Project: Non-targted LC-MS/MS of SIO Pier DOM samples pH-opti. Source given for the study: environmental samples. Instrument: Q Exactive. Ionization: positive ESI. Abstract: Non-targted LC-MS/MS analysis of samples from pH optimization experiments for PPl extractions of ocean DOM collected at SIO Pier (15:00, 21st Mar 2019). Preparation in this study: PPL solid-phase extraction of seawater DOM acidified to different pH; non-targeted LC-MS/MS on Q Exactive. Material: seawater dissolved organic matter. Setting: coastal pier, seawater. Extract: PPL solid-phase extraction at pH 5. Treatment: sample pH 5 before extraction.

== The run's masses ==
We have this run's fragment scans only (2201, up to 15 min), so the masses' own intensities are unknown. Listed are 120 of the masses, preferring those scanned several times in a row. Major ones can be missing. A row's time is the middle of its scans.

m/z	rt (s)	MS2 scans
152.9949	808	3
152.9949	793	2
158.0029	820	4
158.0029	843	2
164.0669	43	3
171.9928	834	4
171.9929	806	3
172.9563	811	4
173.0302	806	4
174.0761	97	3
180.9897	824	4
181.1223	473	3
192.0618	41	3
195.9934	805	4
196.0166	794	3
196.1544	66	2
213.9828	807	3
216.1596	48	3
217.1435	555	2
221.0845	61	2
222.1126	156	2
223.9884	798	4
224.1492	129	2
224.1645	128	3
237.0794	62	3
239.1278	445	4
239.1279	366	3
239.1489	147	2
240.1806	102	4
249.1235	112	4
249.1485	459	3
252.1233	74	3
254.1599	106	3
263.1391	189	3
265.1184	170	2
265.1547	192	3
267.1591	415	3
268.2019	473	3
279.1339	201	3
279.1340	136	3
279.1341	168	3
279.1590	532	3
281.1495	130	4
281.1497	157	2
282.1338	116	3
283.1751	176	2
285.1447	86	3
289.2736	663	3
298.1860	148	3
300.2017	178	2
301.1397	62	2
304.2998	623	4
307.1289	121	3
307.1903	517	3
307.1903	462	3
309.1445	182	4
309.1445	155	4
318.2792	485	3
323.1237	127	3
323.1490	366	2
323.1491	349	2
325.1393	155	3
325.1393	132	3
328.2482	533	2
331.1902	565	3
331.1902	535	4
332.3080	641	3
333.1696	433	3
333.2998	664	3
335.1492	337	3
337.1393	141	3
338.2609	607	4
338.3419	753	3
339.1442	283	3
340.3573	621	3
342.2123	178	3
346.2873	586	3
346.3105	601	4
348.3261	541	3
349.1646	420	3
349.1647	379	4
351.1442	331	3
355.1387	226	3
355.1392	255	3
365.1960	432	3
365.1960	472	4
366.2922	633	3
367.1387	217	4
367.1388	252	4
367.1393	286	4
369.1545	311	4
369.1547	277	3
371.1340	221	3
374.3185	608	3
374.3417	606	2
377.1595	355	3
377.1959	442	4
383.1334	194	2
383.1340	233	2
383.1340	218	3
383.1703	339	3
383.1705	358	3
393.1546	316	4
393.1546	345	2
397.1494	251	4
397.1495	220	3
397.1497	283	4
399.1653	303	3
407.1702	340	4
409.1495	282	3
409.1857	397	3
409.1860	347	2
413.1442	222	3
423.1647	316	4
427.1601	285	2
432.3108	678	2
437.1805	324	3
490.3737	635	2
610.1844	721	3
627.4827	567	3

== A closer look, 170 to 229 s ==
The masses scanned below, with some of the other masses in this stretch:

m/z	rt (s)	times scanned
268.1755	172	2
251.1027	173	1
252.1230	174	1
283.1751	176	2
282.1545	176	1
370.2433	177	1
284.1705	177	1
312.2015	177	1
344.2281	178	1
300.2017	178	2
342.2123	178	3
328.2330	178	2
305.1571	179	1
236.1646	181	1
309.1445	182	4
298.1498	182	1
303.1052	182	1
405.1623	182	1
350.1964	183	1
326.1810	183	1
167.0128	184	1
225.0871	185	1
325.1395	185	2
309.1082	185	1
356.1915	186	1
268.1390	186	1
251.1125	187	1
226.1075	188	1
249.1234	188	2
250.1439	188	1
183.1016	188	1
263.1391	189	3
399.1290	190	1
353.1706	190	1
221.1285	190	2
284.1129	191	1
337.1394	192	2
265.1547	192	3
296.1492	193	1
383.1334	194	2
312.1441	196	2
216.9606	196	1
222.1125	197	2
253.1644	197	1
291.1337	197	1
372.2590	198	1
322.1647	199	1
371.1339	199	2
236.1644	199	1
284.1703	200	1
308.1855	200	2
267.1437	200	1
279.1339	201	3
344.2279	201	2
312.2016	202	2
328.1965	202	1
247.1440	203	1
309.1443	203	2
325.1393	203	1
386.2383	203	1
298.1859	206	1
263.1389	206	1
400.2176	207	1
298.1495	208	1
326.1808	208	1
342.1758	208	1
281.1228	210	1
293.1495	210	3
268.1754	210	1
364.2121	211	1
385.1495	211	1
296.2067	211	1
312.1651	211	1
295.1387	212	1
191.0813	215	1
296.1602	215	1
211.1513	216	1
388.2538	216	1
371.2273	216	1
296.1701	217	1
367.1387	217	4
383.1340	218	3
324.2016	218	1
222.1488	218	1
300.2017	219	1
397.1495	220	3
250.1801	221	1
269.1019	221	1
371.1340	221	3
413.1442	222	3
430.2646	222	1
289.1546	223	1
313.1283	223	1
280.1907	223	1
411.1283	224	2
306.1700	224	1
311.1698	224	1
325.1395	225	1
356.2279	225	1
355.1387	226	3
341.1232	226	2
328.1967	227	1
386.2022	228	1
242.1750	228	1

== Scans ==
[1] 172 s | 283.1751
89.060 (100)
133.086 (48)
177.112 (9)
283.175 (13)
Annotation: [M+H]+, C12H26O7, OCCOCCOCCOCCOCCOCCO, Hexaethylene glycol [level 2]

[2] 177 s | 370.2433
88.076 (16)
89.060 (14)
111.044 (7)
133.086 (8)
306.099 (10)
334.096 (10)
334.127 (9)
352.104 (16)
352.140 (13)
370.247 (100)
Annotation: Low-mass fragments fit 133.086 C6H13O3+, 111.044 C6H7O2+, 89.060 C4H9O2+, 88.076 C4H10NO+. Often a marker: 133.086 (polyethylene glycol unit), 89.060 (polyethylene glycol unit); isomers are possible.

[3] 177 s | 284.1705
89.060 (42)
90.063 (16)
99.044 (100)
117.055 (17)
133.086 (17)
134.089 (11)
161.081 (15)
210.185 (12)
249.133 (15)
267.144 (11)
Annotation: C11H26NO7+; most likely C11H22O7 as [M+NH4]+. No structure assigned.

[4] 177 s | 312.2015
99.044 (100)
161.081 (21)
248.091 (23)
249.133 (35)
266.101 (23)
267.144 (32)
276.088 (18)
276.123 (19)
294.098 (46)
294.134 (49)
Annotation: Neutral losses: C2H7N to 267.144. Low-mass fragments fit 99.044 C5H7O2+.

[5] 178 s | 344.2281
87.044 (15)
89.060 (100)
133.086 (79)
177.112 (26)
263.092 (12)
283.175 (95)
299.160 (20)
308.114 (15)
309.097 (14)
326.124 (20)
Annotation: Likely heptaethylene glycol, OCCOCCOCCOCCOCCOCCOCCO (C14H30O8, [M+NH4]+).
Candidates for C14H30O8 [M+NH4]+, with the chance of each:
  74% heptaethylene glycol, OCCOCCOCCOCCOCCOCCOCCO
  26% not listed

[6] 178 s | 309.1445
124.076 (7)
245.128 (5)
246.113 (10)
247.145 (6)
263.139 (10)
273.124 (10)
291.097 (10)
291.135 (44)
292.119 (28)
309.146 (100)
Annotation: The ion is C15H21N2O5+.

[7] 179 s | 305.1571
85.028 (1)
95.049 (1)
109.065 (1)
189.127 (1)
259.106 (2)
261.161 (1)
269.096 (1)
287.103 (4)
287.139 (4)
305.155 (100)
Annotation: Appears at about the same time as scan 1, and together they fit one molecule, C12H26O7, as [M+H]+ there and [M+Na]+ here. The ion is then C12H26NaO7+.

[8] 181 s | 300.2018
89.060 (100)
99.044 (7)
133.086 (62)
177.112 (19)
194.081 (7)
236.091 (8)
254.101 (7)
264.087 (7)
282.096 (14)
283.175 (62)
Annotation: Elutes with scan 1, and together they fit one molecule, C12H26O7, as [M+H]+ there and [M+NH4]+ here. Hexaethylene glycol, OCCOCCOCCOCCOCCOCCO; C12H26O7, [M+NH4]+. No standard was run. Class: Organooxygen compounds.
Candidates for C12H26O7 [M+NH4]+, with the chance of each:
  92% Hexaethylene glycol, OCCOCCOCCOCCOCCOCCO
  8% not listed

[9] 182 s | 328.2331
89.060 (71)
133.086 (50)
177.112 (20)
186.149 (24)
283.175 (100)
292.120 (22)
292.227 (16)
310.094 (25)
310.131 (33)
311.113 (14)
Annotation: C14H34NO7+; most likely C14H30O7 as [M+NH4]+. No structure assigned. Class: Organooxygen compounds.

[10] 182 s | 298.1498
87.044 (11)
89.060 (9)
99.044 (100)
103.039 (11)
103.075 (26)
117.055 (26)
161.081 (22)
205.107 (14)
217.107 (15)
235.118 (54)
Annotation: C11H24NO8+; most likely C11H20O8 as [M+NH4]+. No structure assigned. Class: Carboxylic acids and derivatives.

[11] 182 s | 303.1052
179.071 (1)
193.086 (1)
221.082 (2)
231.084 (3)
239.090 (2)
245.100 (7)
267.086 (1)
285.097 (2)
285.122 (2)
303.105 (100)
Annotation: Elutes with scan 10, and the two masses fit one molecule, C11H20O8, as [M+NH4]+ there and [M+Na]+ here. That would make the ion C11H20NaO8+.

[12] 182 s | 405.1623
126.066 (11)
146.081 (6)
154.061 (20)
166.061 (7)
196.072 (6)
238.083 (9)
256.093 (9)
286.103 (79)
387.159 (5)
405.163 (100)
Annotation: Low-mass fragments fit 154.061 C6H8N3O2+, 146.081 C6H12NO3+, 126.066 C5H8N3O+.

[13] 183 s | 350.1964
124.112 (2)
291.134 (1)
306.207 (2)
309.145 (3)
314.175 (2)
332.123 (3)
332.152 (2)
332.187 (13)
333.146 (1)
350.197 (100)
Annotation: Neutral losses: 2 H2O to 314.175, CO2 to 306.207. Low-mass fragments fit 124.112 C8H14N+.

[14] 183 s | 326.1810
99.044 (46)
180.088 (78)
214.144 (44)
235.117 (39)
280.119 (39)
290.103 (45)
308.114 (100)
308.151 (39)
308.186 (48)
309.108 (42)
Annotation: Neutral losses: C3H9NO2 to 235.117. Ion formula probably C13H28NO8+. The call may need more than this one scan.

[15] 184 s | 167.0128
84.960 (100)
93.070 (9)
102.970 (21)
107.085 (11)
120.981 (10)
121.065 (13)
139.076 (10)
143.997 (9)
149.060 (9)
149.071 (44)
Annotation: Reads as calcium adduct ion (CaC5H7N2O2+). This scan alone may not settle the call.

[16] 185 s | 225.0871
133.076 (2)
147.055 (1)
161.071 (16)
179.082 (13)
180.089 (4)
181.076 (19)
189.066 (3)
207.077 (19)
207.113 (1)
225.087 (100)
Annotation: C10H13N2O4+; most likely C10H12N2O4 as [M+H]+. No structure assigned.

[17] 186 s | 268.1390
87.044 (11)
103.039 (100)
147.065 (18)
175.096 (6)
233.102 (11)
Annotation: C10H22NO7+; most likely C10H18O7 as [M+NH4]+. No structure assigned. Class: Carboxylic acids and derivatives.

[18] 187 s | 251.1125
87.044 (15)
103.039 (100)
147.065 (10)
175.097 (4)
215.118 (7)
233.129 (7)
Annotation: Comes out with scan 17, and the two masses fit one molecule, C10H18O7, as [M+NH4]+ there and [M+H]+ here. The ion is then C10H19O7+.

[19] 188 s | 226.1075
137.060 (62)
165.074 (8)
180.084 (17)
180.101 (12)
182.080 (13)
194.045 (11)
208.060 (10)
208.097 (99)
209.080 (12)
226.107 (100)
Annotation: C11H16NO4+; most likely C11H15NO4 as [M+H]+. No structure assigned.

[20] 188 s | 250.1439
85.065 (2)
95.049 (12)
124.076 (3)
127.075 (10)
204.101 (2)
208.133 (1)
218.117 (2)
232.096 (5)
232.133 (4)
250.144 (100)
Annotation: The ion is C14H20NO3+.

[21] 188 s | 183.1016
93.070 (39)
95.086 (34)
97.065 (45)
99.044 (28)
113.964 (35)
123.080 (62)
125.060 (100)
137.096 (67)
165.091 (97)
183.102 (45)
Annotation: C10H15O3+; most likely C10H14O3 as [M+H]+. No structure assigned.

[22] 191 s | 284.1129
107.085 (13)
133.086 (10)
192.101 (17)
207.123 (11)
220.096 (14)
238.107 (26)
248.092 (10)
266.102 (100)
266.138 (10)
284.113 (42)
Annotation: The ion is C13H18NO6+.

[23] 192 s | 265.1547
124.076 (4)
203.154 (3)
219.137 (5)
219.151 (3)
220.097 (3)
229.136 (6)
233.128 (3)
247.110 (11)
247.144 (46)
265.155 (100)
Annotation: Ion formula probably C14H21N2O3+.

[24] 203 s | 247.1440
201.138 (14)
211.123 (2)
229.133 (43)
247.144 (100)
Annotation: The ion is C14H19N2O2+.

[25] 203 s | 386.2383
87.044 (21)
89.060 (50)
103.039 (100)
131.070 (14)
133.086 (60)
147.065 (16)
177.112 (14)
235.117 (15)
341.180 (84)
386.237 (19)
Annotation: C16H36NO9+; most likely C16H32O9 as [M+NH4]+. No structure assigned.
Candidates for C16H32O9 [M+NH4]+, with the chance of each:
  14% CCOC(=O)COCCOCCOCCOCCOCCOCCO
  86% not listed

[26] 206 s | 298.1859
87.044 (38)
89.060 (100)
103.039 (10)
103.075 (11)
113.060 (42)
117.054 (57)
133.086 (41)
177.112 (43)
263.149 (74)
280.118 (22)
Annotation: C12H28NO7+; most likely C12H24O7 as [M+NH4]+. No structure assigned.
Candidates for C12H24O7 [M+NH4]+, with the chance of each:
  15% O=CCOCCOCCOCCOCCOCCO
  8% 1,4,7,10,13,16-hexaoxacyclooctadecan-2-ol, OC1COCCOCCOCCOCCOCCO1
  7% 1,4,7,10,13-pentaoxacycloheptadecane-15,16-diol, OC1COCCOCCOCCOCCOCC1O
  6% O=C(CCCO)OCCOCCOCCOCCO (in silico)
  64% not listed

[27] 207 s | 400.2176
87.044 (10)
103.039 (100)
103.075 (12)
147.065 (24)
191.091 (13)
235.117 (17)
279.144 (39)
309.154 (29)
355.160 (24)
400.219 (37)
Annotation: C16H34NO10+; most likely C16H30O10 as [M+NH4]+. No structure assigned. Class: Carboxylic acids and derivatives.
Candidates for C16H30O10 [M+NH4]+, with the chance of each:
  14% COC(=O)CCOCCOCCOCCOCCOCCOCC(=O)O
  11% CCOC(=O)COCCOCCOCCOCCOCCOCC(=O)O (in silico)
  75% not listed

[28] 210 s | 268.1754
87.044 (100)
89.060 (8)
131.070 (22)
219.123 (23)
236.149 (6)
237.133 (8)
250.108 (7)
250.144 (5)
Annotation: C11H26NO6+; most likely C11H22O6 as [M+NH4]+. No structure assigned.
Candidates for C11H22O6 [M+NH4]+, with the chance of each:
  12% methyl 3-[2-[2-(2-methoxyethoxy)ethoxy]ethoxy]propanoate, COCCOCCOCCOCCC(=O)OC
  88% not listed

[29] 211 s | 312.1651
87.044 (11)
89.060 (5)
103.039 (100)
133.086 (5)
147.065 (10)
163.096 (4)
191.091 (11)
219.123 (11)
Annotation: Ion formula probably C12H26NO8+.

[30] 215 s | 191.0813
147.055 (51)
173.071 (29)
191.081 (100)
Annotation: Ion formula probably C10H11N2O2+.

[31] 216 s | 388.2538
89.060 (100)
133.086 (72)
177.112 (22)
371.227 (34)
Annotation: Octaethylene glycol, OCCOCCOCCOCCOCCOCCOCCOCCO; C16H34O9, [M+NH4]+. No standard was run.
Candidates for C16H34O9 [M+NH4]+, with the chance of each:
  92% Octaethylene glycol, OCCOCCOCCOCCOCCOCCOCCOCCO
  8% not listed

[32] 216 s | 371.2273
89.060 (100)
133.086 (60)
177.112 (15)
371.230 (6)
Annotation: Comes out with scan 31, and together they fit one molecule, C16H34O9, as [M+NH4]+ there and [M+H]+ here. So this ion is probably C16H35O9+.

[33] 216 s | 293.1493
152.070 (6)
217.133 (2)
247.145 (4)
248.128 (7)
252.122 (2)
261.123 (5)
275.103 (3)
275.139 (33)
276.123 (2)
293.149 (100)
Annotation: C15H21N2O4+; most likely C15H20N2O4 as [M+H]+. No structure assigned.
Candidates for C15H20N2O4 [M+H]+, with the chance of each:
  5% Bripiodionen, CC(C)C1OC(=C2C(=O)C(CC(N)=O)N=C2O)C=CC1C
  5% Epiderstatin, CC1CC(C)C(O)=NC1=CC(=O)CC1CC(=O)N=C(O)C1
  90% not listed

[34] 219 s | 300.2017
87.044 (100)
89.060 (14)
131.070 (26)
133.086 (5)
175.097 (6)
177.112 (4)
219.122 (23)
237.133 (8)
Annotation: Tentatively Hexaethylene glycol, OCCOCCOCCOCCOCCOCCO or a related isomer (C12H26O7, [M+NH4]+).
Candidates for C12H26O7 [M+NH4]+, with the chance of each:
  44% Hexaethylene glycol, OCCOCCOCCOCCOCCOCCO
  56% not listed

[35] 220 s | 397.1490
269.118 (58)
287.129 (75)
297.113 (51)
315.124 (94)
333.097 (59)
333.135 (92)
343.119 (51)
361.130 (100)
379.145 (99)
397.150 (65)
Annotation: C19H25O9+; most likely C19H24O9 as [M+H]+. No structure assigned.

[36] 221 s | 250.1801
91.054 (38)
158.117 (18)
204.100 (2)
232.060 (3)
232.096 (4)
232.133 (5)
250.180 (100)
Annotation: C15H24NO2+; most likely C15H24NO2 as [M]+. No structure assigned.
Candidates, with the chance of each:
  21% C[N+](C)(CCCCCC(=O)O)Cc1ccccc1 as [M]+ (in silico)
  3% 8-(benzylamino)octanoic acid, O=C(O)CCCCCCCNCc1ccccc1 as [M+H]+
  76% not listed

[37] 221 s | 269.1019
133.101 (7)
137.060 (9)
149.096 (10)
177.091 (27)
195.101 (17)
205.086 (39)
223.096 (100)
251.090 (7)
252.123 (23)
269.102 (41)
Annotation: C13H17O6+; most likely C13H16O6 as [M+H]+. No structure assigned.

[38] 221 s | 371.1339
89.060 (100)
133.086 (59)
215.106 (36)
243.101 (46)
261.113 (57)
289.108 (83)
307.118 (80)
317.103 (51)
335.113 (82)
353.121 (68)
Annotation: Neutral losses: 2 H2O to 335.113, 3 H2O to 317.103, CH2O2 + H2O to 307.118. C17H23O9+; most likely C17H22O9 as [M+H]+. No structure assigned.

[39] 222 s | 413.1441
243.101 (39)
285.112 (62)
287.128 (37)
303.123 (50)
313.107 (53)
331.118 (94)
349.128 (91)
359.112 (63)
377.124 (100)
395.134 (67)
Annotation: C19H25O10+; most likely C19H24O10 as [M+H]+. No structure assigned.

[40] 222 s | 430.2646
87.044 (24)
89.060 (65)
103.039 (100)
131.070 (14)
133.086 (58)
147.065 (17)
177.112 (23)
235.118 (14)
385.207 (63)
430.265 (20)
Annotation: C18H40NO10+; most likely C18H36O10 as [M+NH4]+. No structure assigned.
Candidates for C18H36O10 [M+NH4]+, with the chance of each:
  35% CCOC(=O)COCCOCCOCCOCCOCCOCCOCCO
  13% COC(=O)CCOCCOCCOCCOCCOCCOCCOCCO
  52% not listed

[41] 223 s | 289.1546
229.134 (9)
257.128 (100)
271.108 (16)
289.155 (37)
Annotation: Neutral losses: CH4O to 257.128. Tentatively COC(=O)c1ccc(C)cc1C1=NC(C)(C(C)C)C(=O)N1 (C16H20N2O3, [M+H]+).
Candidates for C16H20N2O3 [M+H]+, with the chance of each:
  62% COC(=O)c1ccc(C)cc1C1=NC(C)(C(C)C)C(=O)N1
  16% Imazamethabenz methyl (meta), COC(=O)c1cc(C)ccc1C1=NC(C)(C(C)C)C(=O)N1
  6% Rollipyrrole, C=CC1=C(C)C(=O)NC1(C=C1NC(=O)C(CC)=C1C)OC
  4% CCC1=C(C)C(=O)NC1=Cc1[nH]c(C)c(C(=O)OC)c1C
  12% not listed

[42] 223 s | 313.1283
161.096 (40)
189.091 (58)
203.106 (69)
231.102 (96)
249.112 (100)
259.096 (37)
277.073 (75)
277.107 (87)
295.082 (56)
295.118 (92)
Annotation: C15H21O7+; most likely C15H20O7 as [M+H]+. No structure assigned.

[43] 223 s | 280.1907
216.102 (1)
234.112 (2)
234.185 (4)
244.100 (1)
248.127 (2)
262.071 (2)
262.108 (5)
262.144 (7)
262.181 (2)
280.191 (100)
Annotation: Neutral losses: H2O to 262.181, CH2O2 to 234.185. Ion formula probably C16H26NO3+.

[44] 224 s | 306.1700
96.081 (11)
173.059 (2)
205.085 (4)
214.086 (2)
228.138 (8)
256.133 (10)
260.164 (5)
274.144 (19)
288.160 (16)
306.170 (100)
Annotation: C17H24NO4+; most likely C17H23NO4 as [M+H]+. No structure assigned.

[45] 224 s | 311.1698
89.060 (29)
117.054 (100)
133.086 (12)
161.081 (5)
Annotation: Tentatively COC(=O)COCCOCCOCCOCCOCCO (C13H26O8, [M+H]+). Class: Carboxylic acids and derivatives.
Candidates for C13H26O8 [M+H]+, with the chance of each:
  63% COC(=O)COCCOCCOCCOCCOCCO
  37% not listed

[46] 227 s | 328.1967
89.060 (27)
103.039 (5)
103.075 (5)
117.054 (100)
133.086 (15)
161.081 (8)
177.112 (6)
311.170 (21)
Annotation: Elutes with scan 45, and together they fit one molecule, C13H26O8, as [M+H]+ there and [M+NH4]+ here. Neutral losses: NH3 to 311.170. Likely COC(=O)COCCOCCOCCOCCOCCO (C13H26O8, [M+NH4]+).
Candidates for C13H26O8 [M+NH4]+, with the chance of each:
  73% COC(=O)COCCOCCOCCOCCOCCO
  27% not listed

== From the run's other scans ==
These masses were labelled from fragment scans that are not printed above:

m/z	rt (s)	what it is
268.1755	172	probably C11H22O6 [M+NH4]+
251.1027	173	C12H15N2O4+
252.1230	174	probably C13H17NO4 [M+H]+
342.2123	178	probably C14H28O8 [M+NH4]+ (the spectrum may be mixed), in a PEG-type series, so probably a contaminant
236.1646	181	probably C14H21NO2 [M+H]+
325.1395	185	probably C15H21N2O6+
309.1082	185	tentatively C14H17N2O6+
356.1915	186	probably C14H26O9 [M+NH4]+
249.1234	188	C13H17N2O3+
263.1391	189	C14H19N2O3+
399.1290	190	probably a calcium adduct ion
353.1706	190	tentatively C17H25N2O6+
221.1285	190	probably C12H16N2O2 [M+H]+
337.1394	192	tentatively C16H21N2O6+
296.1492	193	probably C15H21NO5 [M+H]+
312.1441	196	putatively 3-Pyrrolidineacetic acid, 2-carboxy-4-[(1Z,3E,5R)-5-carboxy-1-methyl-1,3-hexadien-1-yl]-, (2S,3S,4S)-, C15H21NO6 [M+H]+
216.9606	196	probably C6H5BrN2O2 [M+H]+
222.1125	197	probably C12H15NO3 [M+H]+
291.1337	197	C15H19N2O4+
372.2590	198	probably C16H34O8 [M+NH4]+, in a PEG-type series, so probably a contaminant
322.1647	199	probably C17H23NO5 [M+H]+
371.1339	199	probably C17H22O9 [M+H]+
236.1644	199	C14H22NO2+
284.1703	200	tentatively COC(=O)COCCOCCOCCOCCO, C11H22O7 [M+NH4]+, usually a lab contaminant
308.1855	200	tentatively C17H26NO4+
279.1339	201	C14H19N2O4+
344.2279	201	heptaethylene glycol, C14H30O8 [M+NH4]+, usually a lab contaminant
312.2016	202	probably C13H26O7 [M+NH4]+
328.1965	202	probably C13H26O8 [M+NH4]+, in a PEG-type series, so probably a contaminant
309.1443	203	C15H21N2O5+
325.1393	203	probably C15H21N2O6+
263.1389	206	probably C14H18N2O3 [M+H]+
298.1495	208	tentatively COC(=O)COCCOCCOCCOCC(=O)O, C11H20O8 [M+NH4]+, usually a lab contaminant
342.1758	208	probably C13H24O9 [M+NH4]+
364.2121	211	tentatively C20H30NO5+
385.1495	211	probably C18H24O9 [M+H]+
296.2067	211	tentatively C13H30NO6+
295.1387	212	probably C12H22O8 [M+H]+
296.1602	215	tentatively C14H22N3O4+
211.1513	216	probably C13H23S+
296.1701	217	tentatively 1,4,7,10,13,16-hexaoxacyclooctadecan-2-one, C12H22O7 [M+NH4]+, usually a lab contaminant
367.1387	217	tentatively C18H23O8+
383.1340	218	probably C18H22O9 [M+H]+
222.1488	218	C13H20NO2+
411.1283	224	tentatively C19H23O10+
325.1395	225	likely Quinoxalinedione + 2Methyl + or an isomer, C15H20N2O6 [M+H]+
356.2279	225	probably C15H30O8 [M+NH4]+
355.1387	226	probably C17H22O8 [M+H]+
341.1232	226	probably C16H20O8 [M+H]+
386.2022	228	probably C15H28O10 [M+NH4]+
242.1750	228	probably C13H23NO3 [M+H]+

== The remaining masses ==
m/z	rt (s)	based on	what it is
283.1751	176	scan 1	putatively Hexaethylene glycol, C12H26O7 [M+H]+, usually a lab contaminant
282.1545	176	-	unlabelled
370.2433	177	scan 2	unlabelled
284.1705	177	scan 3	probably C11H22O7 [M+NH4]+, in a PEG-type series, so probably a contaminant
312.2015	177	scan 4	unlabelled
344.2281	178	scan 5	likely heptaethylene glycol, C14H30O8 [M+NH4]+, usually a lab contaminant
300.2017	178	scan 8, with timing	probably [M+NH4]+ of the molecule that gives 283.1751 (putatively Hexaethylene glycol), usually a lab contaminant
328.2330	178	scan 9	probably C14H30O7 [M+NH4]+, in a PEG-type series, so probably a contaminant
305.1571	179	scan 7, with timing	probably [M+Na]+ of the molecule that gives 283.1751 (putatively Hexaethylene glycol), usually a lab contaminant
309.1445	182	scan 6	C15H21N2O5+
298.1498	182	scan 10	probably C11H20O8 [M+NH4]+
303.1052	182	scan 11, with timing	probably [M+Na]+ of the molecule that gives 298.1498 (C11H20O8)
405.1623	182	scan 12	unlabelled
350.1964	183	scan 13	unlabelled
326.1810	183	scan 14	tentatively C13H28NO8+
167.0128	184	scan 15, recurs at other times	probably a calcium adduct ion (perhaps background, or a peak's tail)
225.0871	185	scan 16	probably C10H12N2O4 [M+H]+
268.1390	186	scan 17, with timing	probably [M+NH4]+ of the molecule that gives 251.1125 (C10H18O7)
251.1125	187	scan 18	probably C10H18O7 [M+H]+
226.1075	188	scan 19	probably C11H15NO4 [M+H]+
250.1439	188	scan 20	C14H20NO3+
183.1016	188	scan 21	probably C10H14O3 [M+H]+
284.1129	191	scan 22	C13H18NO6+
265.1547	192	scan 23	tentatively C14H21N2O3+
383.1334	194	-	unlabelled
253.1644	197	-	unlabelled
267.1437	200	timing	probably [M+H]+ of the molecule that gives 284.1703 (tentatively COC(=O)COCCOCCOCCOCCO), usually a lab contaminant
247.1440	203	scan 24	C14H19N2O2+
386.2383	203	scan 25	probably C16H32O9 [M+NH4]+, in a PEG-type series, so probably a contaminant
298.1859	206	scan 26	probably C12H24O7 [M+NH4]+, in a PEG-type series, so probably a contaminant
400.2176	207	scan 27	probably C16H30O10 [M+NH4]+
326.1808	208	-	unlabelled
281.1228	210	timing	probably [M+H]+ of the molecule that gives 298.1495 (tentatively COC(=O)COCCOCCOCCOCC(=O)O), usually a lab contaminant
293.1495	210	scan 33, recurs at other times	probably C15H20N2O4 [M+H]+ (perhaps background, or a peak's tail)
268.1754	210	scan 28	probably C11H22O6 [M+NH4]+
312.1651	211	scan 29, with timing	probably [M+NH4]+ of the molecule that gives 295.1387 (C12H22O8)
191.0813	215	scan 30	tentatively C10H11N2O2+
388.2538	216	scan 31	Octaethylene glycol, C16H34O9 [M+NH4]+, usually a lab contaminant
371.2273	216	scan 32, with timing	probably [M+H]+ of the molecule that gives 388.2538 (Octaethylene glycol), usually a lab contaminant
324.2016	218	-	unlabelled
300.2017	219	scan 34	tentatively Hexaethylene glycol or an isomer, C12H26O7 [M+NH4]+, usually a lab contaminant
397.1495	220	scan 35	probably C19H24O9 [M+H]+
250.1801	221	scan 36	probably C15H24NO2 [M]+
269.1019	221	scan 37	probably C13H16O6 [M+H]+
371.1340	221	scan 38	probably C17H22O9 [M+H]+
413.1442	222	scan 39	probably C19H24O10 [M+H]+
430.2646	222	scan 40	probably C18H36O10 [M+NH4]+, in a PEG-type series, so probably a contaminant
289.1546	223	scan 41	tentatively COC(=O)c1ccc(C)cc1C1=NC(C)(C(C)C)C(=O)N1, C16H20N2O3 [M+H]+
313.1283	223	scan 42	probably C15H20O7 [M+H]+
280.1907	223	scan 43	tentatively C16H26NO3+
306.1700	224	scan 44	probably C17H23NO4 [M+H]+
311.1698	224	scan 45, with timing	probably [M+H]+ of the molecule that gives 328.1967 (likely COC(=O)COCCOCCOCCOCCOCCO), usually a lab contaminant
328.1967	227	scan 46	likely COC(=O)COCCOCCOCCOCCOCCO, C13H26O8 [M+NH4]+, usually a lab contaminant

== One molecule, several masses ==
- At 176 s, 3 masses probably come from one molecule, putatively Hexaethylene glycol (C12H26O7), usually a lab contaminant: 283.1751 [M+H]+, 305.1571 [M+Na]+ and 300.2017 [M+NH4]+.
- At 182 s, 2 masses probably come from one molecule, C11H20O8: 298.1498 [M+NH4]+ and 303.1052 [M+Na]+.
- At 187 s, 2 masses probably come from one molecule, C10H18O7: 251.1125 [M+H]+ and 268.1390 [M+NH4]+.
- At 200 s, 2 masses probably come from one molecule, tentatively COC(=O)COCCOCCOCCOCCO (C11H22O7), usually a lab contaminant: 284.1703 [M+NH4]+ and 267.1437 [M+H]+.
- At 208 s, 2 masses probably come from one molecule, tentatively COC(=O)COCCOCCOCCOCC(=O)O (C11H20O8), usually a lab contaminant: 298.1495 [M+NH4]+ and 281.1228 [M+H]+.
- At 212 s, 2 masses probably come from one molecule, C12H22O8: 295.1387 [M+H]+ and 312.1651 [M+NH4]+.
- At 216 s, 2 masses probably come from one molecule, Octaethylene glycol (C16H34O9), usually a lab contaminant: 388.2538 [M+NH4]+ and 371.2273 [M+H]+.
- At 227 s, 2 masses probably come from one molecule, likely COC(=O)COCCOCCOCCOCCOCCO (C13H26O8), usually a lab contaminant: 328.1967 [M+NH4]+ and 311.1698 [M+H]+.